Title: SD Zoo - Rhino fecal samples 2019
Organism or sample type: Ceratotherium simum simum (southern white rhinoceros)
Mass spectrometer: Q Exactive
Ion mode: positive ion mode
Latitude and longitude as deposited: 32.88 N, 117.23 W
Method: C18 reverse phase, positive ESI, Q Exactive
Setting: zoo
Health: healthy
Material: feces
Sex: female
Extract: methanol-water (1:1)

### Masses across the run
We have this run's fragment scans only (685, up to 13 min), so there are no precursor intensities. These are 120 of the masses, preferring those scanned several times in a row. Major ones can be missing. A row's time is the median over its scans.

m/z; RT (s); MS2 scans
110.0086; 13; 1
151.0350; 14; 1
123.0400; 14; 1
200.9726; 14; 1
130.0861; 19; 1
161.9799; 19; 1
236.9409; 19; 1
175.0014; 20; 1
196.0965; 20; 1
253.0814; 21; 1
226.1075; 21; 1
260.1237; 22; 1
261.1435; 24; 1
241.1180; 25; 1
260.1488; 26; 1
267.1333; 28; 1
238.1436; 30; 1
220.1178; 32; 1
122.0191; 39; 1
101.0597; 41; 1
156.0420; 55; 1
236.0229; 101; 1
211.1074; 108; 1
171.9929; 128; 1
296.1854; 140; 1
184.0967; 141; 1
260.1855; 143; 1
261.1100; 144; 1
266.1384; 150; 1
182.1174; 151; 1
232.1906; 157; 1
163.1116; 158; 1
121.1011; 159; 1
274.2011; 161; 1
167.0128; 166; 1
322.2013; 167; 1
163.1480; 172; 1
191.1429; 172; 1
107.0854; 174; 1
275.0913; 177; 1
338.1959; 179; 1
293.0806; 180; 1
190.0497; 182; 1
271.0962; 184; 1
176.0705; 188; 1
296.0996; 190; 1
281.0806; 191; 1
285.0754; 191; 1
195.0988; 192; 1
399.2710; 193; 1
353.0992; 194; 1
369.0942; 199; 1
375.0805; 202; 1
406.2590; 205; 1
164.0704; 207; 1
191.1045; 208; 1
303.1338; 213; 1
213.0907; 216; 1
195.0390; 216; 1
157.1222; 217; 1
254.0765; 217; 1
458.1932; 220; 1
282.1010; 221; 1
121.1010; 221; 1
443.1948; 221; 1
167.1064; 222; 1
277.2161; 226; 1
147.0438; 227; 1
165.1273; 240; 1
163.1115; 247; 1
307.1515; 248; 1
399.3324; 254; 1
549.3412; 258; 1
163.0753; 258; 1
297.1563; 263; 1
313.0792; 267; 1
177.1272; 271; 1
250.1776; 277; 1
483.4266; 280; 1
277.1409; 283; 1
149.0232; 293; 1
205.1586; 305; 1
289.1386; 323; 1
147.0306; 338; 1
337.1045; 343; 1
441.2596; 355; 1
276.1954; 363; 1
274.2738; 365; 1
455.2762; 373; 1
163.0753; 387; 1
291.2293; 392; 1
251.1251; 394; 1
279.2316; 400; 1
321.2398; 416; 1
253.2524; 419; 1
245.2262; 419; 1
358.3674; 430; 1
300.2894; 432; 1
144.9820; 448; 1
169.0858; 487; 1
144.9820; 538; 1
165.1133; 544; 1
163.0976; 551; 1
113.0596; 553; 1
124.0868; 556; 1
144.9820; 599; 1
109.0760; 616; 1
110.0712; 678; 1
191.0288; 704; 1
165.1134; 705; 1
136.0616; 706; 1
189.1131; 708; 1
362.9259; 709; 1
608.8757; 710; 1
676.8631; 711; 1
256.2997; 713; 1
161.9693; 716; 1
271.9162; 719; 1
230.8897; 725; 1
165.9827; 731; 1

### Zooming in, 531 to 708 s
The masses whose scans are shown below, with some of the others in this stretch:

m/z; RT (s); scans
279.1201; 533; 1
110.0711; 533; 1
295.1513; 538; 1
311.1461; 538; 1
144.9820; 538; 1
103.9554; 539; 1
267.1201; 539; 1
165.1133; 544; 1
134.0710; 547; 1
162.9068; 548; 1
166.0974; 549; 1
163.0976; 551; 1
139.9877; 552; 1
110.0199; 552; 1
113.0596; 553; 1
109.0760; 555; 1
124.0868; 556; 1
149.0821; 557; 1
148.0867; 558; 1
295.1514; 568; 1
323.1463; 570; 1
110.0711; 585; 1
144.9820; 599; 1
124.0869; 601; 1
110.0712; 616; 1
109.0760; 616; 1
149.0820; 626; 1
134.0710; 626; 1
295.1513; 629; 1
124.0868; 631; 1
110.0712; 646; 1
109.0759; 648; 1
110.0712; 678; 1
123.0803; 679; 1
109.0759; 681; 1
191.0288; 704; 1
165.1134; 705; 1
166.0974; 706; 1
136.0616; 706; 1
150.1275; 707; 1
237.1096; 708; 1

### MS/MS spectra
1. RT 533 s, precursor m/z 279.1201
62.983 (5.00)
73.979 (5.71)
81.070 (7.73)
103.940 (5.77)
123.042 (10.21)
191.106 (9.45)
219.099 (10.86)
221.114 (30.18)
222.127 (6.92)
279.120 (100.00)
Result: Ion formula probably C13H20NaO5+. A better scan would help confirm this.
Peak formulas, by exact mass:
m/z 81.070 C6H9+
m/z 123.042 C5H8NaO2+
m/z 191.106 C12H15O2+
m/z 219.099 C11H16NaO3+ (loss of C2H4O2)
m/z 221.114 C11H18NaO3+ (loss of C2H2O2)
m/z 279.120 precursor

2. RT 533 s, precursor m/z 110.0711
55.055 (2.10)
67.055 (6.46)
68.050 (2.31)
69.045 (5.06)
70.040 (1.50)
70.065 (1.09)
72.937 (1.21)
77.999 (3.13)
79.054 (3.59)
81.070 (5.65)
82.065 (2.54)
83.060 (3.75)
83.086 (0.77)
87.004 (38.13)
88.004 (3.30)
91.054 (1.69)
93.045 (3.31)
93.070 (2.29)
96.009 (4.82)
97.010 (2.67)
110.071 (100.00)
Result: Ion C5H8N3+, likely [M+H]+ of C5H7N3; structure open.

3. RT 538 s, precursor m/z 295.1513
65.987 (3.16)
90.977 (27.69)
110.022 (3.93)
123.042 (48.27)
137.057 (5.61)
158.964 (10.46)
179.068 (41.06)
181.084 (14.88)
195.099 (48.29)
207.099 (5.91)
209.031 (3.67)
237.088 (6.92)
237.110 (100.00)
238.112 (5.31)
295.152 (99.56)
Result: Ion C14H24NaO5+, likely [M+Na]+ of C14H24O5; structure open.
Peak formulas, by exact mass:
m/z 123.042 C5H8NaO2+
m/z 137.057 C6H10NaO2+
m/z 179.068 C8H12NaO3+
m/z 181.084 C8H14NaO3+
m/z 195.099 C9H16NaO3+
m/z 207.099 C10H16NaO3+ (loss of C4H8O2)
m/z 237.110 C11H18NaO4+ (loss of C3H6O)
m/z 295.152 precursor
Candidates for C14H24O5 [M+Na]+, with the chance of each:
CC(CC1COC(C)(C)O1)C1OC(C)(C)OC1C=O: 10%
CC=CC1OC(C)(C)OC1C(O)C1COC(C)(C)O1: 5%
not listed: 85%

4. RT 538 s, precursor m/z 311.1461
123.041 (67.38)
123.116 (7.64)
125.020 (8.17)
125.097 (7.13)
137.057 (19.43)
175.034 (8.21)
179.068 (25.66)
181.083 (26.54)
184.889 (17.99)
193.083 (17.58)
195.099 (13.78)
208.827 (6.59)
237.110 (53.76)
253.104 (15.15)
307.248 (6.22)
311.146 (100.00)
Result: Ion C14H24NaO6+, likely [M+Na]+ of C14H24O6; structure open.
Peak formulas, by exact mass:
m/z 123.041 C5H8NaO2+
m/z 123.116 C9H15+
m/z 125.020 C4H6NaO3+
m/z 125.097 C8H13O+
m/z 137.057 C6H10NaO2+
m/z 179.068 C8H12NaO3+
m/z 181.083 C8H14NaO3+
m/z 193.083 C9H14NaO3+
m/z 195.099 C9H16NaO3+
m/z 237.110 C11H18NaO4+ (loss of C3H6O2)
m/z 253.104 C11H18NaO5+ (loss of C3H6O)
m/z 311.146 precursor

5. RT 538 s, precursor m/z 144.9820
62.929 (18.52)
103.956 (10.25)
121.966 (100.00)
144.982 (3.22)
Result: Reads as inorganic or metal-containing ion.

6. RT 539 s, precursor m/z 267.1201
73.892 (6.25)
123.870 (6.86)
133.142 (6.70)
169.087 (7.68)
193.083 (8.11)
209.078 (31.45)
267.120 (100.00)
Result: Ion formula probably C12H20NaO5+.
Peak formulas, by exact mass:
m/z 169.087 C9H13O3+ (loss of C3H7NaO2)
m/z 193.083 C9H14NaO3+ (loss of C3H6O2)
m/z 209.078 C9H14NaO4+ (loss of C3H6O)
m/z 267.120 precursor

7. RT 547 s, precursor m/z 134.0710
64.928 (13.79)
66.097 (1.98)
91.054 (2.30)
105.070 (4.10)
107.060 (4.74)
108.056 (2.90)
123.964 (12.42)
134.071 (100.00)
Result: Ion formula probably C7H8N3+.

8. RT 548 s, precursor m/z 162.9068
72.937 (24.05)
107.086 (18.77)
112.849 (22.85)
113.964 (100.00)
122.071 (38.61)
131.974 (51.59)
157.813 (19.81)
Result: Reads as inorganic or metal-containing ion.

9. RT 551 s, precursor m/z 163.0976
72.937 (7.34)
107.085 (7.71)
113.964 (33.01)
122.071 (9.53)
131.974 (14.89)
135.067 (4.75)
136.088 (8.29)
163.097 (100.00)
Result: Ion C8H11N4+, likely [M+H]+ of C8H10N4; structure open.

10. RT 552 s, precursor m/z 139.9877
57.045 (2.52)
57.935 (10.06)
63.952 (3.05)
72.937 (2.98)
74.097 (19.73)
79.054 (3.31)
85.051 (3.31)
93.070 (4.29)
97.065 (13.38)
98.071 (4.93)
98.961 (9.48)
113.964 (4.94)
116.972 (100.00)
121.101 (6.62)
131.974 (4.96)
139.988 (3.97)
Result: Reads as inorganic or metal-containing ion.

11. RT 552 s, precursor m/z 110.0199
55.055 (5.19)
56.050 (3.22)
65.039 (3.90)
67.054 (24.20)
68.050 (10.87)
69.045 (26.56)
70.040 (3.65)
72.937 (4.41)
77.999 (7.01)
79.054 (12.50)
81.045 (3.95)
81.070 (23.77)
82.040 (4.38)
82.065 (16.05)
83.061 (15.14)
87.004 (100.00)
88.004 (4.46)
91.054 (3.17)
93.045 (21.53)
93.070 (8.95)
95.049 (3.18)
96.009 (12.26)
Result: No annotation.

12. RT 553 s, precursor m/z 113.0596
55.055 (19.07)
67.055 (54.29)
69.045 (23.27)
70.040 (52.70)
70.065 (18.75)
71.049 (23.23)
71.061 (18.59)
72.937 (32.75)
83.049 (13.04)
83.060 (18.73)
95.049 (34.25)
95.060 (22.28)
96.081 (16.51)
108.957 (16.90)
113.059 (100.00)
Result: Losses from the precursor: H2O to 95.049, CH2O to 83.049, C2H2O to 71.049, CH2O2 to 67.055. By mass alone: 95.049 C6H7O+, 83.060 C4H7N2+, 83.049 C5H7O+, 71.061 C3H7N2+, 71.049 C4H7O+, 70.040 C2H4N3+, 67.055 C5H7+.

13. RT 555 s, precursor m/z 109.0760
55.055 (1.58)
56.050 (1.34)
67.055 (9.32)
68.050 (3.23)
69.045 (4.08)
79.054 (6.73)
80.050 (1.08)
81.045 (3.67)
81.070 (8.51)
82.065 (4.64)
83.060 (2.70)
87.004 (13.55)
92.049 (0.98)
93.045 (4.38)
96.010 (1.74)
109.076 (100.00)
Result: Ion C6H9N2+, likely [M+H]+ of C6H8N2; structure open.
Peak formulas, by exact mass:
m/z 55.055 C4H7+ (loss of C2H2N2)
m/z 56.050 C3H6N+ (loss of C3H3N)
m/z 67.055 C5H7+ (loss of CH2N2)
m/z 68.050 C4H6N+ (loss of C2H3N)
m/z 69.045 C3H5N2+ (loss of C3H4)
m/z 80.050 C5H6N+ (loss of CH3N)
m/z 81.045 C4H5N2+ (loss of C2H4)
m/z 82.065 C5H8N+ (loss of HCN)
m/z 83.060 C4H7N2+ (loss of C2H2)
m/z 92.049 C6H6N+ (loss of NH3)
m/z 93.045 C5H5N2+ (loss of CH4)
m/z 109.076 precursor

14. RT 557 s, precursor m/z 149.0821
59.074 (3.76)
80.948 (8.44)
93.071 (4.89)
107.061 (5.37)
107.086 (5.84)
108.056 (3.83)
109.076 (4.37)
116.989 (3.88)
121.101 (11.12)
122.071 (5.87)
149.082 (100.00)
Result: Ion formula probably C7H9N4+.

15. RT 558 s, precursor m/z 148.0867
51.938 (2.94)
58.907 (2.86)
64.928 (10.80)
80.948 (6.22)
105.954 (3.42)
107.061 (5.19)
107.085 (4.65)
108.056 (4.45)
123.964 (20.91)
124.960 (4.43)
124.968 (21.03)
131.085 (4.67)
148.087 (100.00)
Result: Ion formula probably C8H10N3+.

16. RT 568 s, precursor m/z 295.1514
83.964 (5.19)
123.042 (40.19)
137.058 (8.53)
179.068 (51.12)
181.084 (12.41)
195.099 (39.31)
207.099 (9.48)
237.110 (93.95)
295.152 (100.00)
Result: Ion C14H24NaO5+, likely [M+Na]+ of C14H24O5; structure open.
Peak formulas, by exact mass:
m/z 123.042 C5H8NaO2+
m/z 137.058 C6H10NaO2+
m/z 179.068 C8H12NaO3+
m/z 181.084 C8H14NaO3+
m/z 195.099 C9H16NaO3+
m/z 207.099 C10H16NaO3+ (loss of C4H8O2)
m/z 237.110 C11H18NaO4+ (loss of C3H6O)
m/z 295.152 precursor
Candidates for C14H24O5 [M+Na]+, with the chance of each:
CC(CC1COC(C)(C)O1)C1OC(C)(C)OC1C=O: 10%
CC=CC1OC(C)(C)OC1C(O)C1COC(C)(C)O1: 5%
not listed: 85%

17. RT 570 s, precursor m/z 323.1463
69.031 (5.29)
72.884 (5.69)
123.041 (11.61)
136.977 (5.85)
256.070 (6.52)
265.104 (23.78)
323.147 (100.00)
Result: Ion formula probably C15H24NaO6+.
Peak formulas, by exact mass:
m/z 69.031 C2H6NaO+
m/z 123.041 C5H8NaO2+
m/z 265.104 C12H18NaO5+ (loss of C3H6O)
m/z 323.147 precursor

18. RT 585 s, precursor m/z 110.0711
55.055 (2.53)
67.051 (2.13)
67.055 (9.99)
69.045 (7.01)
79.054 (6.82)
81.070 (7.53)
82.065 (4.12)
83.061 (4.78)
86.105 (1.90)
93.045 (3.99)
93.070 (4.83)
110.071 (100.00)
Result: The ion is C5H8N3+.

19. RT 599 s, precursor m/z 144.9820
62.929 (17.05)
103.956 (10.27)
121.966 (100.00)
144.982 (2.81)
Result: Reads as inorganic or metal-containing ion.

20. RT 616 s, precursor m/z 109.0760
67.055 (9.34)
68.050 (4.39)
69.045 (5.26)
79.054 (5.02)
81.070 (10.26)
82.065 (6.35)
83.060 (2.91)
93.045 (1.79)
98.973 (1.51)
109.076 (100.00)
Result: The ion is C6H9N2+.
Peak formulas, by exact mass:
m/z 67.055 C5H7+ (loss of CH2N2)
m/z 68.050 C4H6N+ (loss of C2H3N)
m/z 69.045 C3H5N2+ (loss of C3H4)
m/z 82.065 C5H8N+ (loss of HCN)
m/z 83.060 C4H7N2+ (loss of C2H2)
m/z 93.045 C5H5N2+ (loss of CH4)
m/z 109.076 precursor

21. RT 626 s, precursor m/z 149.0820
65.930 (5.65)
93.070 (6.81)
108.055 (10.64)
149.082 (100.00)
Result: The ion is C7H9N4+.

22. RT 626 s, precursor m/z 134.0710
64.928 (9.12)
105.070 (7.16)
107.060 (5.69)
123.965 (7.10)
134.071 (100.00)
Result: The ion is C7H8N3+. A better scan would help confirm this.

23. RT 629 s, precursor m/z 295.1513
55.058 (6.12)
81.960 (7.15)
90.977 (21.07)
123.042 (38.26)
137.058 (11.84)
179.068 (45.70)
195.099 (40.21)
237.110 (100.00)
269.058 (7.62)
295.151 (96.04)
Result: Ion C14H24NaO5+, likely [M+Na]+ of C14H24O5; structure open.
Peak formulas, by exact mass:
m/z 123.042 C5H8NaO2+
m/z 137.058 C6H10NaO2+
m/z 179.068 C8H12NaO3+
m/z 195.099 C9H16NaO3+
m/z 237.110 C11H18NaO4+ (loss of C3H6O)
m/z 295.151 precursor
Candidates for C14H24O5 [M+Na]+, with the chance of each:
CC(CC1COC(C)(C)O1)C1OC(C)(C)OC1C=O: 10%
CC=CC1OC(C)(C)OC1C(O)C1COC(C)(C)O1: 5%
not listed: 85%

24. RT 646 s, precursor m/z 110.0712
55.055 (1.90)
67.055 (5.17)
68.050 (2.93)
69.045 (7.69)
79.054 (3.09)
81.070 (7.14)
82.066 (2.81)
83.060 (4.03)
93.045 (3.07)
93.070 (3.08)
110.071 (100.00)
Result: The ion is C5H8N3+.

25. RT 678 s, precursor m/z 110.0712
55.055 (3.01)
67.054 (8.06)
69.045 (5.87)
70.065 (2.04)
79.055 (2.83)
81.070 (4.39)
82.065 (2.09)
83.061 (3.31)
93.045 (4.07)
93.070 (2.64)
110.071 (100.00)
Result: The ion is C5H8N3+.

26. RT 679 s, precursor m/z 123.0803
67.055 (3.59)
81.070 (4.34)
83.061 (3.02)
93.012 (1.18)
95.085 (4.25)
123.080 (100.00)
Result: Ion C8H11O+, likely [M+H]+ of C8H10O; structure open.
Peak formulas, by exact mass:
m/z 67.055 C5H7+ (loss of C3H4O)
m/z 81.070 C6H9+ (loss of C2H2O)
m/z 95.085 C7H11+ (loss of CO)
m/z 123.080 precursor

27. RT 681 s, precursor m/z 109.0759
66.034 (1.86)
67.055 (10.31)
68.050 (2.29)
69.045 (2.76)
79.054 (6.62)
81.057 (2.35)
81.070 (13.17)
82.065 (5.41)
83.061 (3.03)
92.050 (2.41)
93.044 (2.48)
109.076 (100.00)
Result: Ion C6H9N2+, likely [M+H]+ of C6H8N2; structure open.
Peak formulas, by exact mass:
m/z 66.034 C4H4N+ (loss of C2H5N)
m/z 67.055 C5H7+ (loss of CH2N2)
m/z 68.050 C4H6N+ (loss of C2H3N)
m/z 69.045 C3H5N2+ (loss of C3H4)
m/z 82.065 C5H8N+ (loss of HCN)
m/z 83.061 C4H7N2+ (loss of C2H2)
m/z 92.050 C6H6N+ (loss of NH3)
m/z 93.044 C5H5N2+ (loss of CH4)
m/z 109.076 precursor
Candidates for C6H8N2 [M+H]+, with the chance of each:
2,6-dimethylpyrazine, Cc1cncc(C)n1: 14%
2,5-dimethylpyrazine, Cc1cnc(C)cn1: 5%
not listed: 81%

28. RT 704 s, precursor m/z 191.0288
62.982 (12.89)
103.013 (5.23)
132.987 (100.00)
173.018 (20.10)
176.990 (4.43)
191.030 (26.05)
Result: Reads as inorganic or metal-containing ion.

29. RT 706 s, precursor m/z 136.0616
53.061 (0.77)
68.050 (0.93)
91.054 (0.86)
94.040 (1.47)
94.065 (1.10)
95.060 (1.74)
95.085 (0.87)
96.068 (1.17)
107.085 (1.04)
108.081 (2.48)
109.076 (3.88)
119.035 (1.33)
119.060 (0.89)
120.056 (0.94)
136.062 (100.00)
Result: The ion is C5H6N5+.

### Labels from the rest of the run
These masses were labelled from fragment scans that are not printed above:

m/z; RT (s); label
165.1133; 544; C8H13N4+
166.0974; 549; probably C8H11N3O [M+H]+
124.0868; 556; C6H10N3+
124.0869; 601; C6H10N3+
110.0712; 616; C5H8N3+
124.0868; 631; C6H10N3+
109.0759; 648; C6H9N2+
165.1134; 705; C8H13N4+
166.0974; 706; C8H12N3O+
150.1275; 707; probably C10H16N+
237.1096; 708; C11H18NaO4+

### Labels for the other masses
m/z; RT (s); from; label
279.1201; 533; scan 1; tentatively C13H20NaO5+
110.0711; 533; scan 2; probably C5H7N3 [M+H]+
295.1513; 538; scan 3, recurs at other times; probably C14H24O5 [M+Na]+ (perhaps background, or a peak's tail)
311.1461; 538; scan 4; probably C14H24O6 [M+Na]+
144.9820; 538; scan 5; probably an inorganic or metal-containing ion
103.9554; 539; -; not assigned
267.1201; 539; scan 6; tentatively C12H20NaO5+
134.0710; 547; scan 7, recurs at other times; tentatively C7H8N3+ (perhaps background, or a peak's tail)
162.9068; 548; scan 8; probably an inorganic or metal-containing ion
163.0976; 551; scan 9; probably C8H10N4 [M+H]+
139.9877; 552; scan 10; probably an inorganic or metal-containing ion
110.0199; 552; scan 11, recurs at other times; not assigned (perhaps background, or a peak's tail)
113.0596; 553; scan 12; not assigned
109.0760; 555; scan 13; probably C6H8N2 [M+H]+
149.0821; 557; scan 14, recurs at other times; tentatively C7H9N4+ (perhaps background, or a peak's tail)
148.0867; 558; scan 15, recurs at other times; tentatively C8H10N3+ (perhaps background, or a peak's tail)
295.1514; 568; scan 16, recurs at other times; probably C14H24O5 [M+Na]+ (perhaps background, or a peak's tail)
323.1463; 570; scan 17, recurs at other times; tentatively C15H24NaO6+ (perhaps background, or a peak's tail)
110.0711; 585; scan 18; probably C5H8N3+
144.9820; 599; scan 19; probably an inorganic or metal-containing ion
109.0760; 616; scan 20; C6H9N2+
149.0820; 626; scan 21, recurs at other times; probably C7H9N4+ (perhaps background, or a peak's tail)
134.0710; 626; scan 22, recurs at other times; probably C7H8N3+ (perhaps background, or a peak's tail)
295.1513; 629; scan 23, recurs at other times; probably C14H24O5 [M+Na]+ (perhaps background, or a peak's tail)
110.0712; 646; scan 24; probably C5H8N3+
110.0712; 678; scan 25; probably C5H8N3+
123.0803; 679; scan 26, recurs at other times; probably C8H10O [M+H]+ (perhaps background, or a peak's tail)
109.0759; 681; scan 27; probably C6H8N2 [M+H]+
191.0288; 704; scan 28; probably an inorganic or metal-containing ion
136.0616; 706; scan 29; probably C5H6N5+